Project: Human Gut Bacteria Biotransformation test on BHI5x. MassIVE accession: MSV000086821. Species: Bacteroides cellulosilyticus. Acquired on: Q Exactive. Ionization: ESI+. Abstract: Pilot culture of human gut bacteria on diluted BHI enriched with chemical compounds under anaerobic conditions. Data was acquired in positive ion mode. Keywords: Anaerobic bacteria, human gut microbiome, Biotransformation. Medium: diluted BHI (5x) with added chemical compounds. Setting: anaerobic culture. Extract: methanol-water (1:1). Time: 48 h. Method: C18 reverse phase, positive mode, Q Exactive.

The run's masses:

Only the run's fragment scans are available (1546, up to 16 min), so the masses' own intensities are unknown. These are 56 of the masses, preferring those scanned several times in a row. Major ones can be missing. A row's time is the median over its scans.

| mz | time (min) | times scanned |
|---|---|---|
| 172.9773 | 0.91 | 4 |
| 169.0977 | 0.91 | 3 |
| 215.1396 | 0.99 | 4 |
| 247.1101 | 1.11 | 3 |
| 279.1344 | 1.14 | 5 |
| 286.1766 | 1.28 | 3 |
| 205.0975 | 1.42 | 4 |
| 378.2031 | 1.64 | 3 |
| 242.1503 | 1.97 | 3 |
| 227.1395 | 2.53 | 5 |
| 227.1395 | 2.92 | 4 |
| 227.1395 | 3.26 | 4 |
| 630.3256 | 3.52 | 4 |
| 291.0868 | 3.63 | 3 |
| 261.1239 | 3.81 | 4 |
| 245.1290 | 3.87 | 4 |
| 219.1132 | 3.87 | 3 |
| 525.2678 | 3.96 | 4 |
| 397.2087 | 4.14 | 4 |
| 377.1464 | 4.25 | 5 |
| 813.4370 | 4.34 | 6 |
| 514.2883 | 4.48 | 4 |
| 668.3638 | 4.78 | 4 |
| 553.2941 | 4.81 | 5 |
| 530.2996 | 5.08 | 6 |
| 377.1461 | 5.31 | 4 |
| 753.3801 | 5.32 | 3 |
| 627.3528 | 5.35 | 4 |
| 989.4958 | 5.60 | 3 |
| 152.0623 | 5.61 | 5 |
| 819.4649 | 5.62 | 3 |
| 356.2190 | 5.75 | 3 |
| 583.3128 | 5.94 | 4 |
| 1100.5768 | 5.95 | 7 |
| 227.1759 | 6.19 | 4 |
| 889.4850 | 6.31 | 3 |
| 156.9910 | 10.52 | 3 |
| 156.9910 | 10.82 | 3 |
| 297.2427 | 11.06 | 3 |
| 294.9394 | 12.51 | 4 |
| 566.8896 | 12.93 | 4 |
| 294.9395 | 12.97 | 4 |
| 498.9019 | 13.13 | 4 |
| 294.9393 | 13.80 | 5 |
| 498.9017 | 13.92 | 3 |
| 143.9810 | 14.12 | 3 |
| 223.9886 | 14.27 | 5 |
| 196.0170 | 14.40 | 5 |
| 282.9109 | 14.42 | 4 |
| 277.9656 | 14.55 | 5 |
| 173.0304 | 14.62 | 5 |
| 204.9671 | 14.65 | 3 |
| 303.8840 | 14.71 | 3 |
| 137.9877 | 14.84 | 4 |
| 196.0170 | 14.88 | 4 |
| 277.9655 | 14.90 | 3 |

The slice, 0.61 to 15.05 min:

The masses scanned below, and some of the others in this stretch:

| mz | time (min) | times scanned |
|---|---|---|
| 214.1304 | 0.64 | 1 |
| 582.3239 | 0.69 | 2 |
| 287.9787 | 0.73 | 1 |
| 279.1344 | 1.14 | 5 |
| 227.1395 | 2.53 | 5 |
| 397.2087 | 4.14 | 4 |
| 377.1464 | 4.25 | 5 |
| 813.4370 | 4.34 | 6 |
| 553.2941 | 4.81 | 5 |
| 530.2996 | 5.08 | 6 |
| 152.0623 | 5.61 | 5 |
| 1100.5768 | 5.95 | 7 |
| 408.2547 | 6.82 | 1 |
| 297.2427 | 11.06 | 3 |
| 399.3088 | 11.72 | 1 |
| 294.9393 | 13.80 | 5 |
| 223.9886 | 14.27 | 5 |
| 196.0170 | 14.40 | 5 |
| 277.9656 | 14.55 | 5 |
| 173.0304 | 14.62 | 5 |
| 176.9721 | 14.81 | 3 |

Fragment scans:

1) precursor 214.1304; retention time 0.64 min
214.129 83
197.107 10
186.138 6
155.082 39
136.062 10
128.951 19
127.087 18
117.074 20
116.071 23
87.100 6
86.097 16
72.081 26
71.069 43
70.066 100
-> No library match. No formula scored well.

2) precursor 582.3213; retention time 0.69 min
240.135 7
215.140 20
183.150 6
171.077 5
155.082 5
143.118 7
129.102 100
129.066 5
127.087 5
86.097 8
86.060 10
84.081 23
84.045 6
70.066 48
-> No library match. Tentative formulas, best first: C29H48N3O7S+ 0.50. If C29H48N3O7S+: assigned product ions: 240.135 C11H18N3O3+, 215.140 C10H19N2O3+, 183.150 C10H19N2O+, 171.077 C7H11N2O3+, 155.082 C7H11N2O2+, 143.118 C7H15N2O+, 129.102 C6H13N2O+, 129.066 C5H9N2O2+, 127.087 C6H11N2O+, 86.097 C5H12N+, 86.060 C4H8NO+, 84.081 C5H10N+, 84.045 C4H6NO+, 70.066 C4H8N+.

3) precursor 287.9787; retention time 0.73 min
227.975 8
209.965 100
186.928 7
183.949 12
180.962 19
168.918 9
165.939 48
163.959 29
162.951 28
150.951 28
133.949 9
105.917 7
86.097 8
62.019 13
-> Reads as inorganic or metal-containing ion.

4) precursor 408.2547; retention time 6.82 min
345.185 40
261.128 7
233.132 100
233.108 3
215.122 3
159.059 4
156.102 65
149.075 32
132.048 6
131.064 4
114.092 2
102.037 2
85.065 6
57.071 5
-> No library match. Tentative formulas, best first: C26H34NO3+ 0.66. The first would be C26H33NO3 as [M+H]+. If C26H34NO3+: fragments: 345.185 C24H25O2+, 261.128 C19H17O+, 233.132 C18H17+, 156.102 C8H14NO2+, 85.065 C5H9O+, 57.071 C4H9+.

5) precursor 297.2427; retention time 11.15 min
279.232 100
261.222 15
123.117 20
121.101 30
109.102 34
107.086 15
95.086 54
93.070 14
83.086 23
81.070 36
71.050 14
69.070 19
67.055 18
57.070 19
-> A weak lead: FA 18:2;O, C18H32O3, [M+H]+.
Annotated peaks: 57.070 C4H9+; 67.055 C5H7+; 69.070 C5H9+; 71.050 C4H7O+; 81.070 C6H9+; 83.086 C6H11+; 93.070 C7H9+; 95.086 C7H11+; 107.086 C8H11+; 109.102 C8H13+; 121.101 C9H13+; 123.117 C9H15+; 261.222 C18H29O+ (loss of 2 H2O); 279.232 C18H31O2+ (loss of H2O)

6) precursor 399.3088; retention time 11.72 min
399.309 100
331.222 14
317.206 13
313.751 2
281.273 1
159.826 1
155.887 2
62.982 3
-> Ion formula C21H44NaO5+; adduct and structure open. This ion alone may not settle the call.

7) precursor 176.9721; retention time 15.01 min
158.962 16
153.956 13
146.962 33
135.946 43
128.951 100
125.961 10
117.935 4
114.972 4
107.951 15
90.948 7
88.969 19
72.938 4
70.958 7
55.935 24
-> Reads as inorganic or metal-containing ion.

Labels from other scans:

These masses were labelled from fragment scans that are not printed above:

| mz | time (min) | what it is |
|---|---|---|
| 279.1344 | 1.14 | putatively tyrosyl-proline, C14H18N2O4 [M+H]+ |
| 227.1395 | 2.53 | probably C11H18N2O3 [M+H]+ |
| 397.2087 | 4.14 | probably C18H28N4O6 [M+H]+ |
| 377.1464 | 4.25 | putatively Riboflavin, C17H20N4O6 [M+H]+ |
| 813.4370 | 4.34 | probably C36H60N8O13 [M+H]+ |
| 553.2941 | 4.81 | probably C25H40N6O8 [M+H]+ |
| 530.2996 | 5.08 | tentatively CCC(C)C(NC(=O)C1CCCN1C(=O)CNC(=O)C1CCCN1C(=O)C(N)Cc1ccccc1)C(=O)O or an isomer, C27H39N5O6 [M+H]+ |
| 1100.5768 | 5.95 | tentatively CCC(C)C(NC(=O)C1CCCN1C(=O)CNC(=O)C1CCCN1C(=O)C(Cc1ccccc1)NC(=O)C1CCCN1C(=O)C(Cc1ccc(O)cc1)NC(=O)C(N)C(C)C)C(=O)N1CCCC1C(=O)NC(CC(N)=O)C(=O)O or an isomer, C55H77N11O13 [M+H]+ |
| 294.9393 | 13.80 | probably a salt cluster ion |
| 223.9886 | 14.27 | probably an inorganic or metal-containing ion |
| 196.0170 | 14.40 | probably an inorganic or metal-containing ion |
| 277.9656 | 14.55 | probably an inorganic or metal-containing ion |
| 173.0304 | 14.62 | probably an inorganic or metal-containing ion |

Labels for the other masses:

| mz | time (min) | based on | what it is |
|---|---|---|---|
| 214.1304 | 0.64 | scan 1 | no label |
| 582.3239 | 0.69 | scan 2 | no label |
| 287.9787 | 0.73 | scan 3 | probably an inorganic or metal-containing ion |
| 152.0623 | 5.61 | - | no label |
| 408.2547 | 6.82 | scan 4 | no label |
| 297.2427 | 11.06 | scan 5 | tentatively FA 18:2;O, C18H32O3 [M+H]+ |
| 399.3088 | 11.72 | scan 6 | probably C21H44NaO5+ |
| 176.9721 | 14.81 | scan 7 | probably an inorganic or metal-containing ion |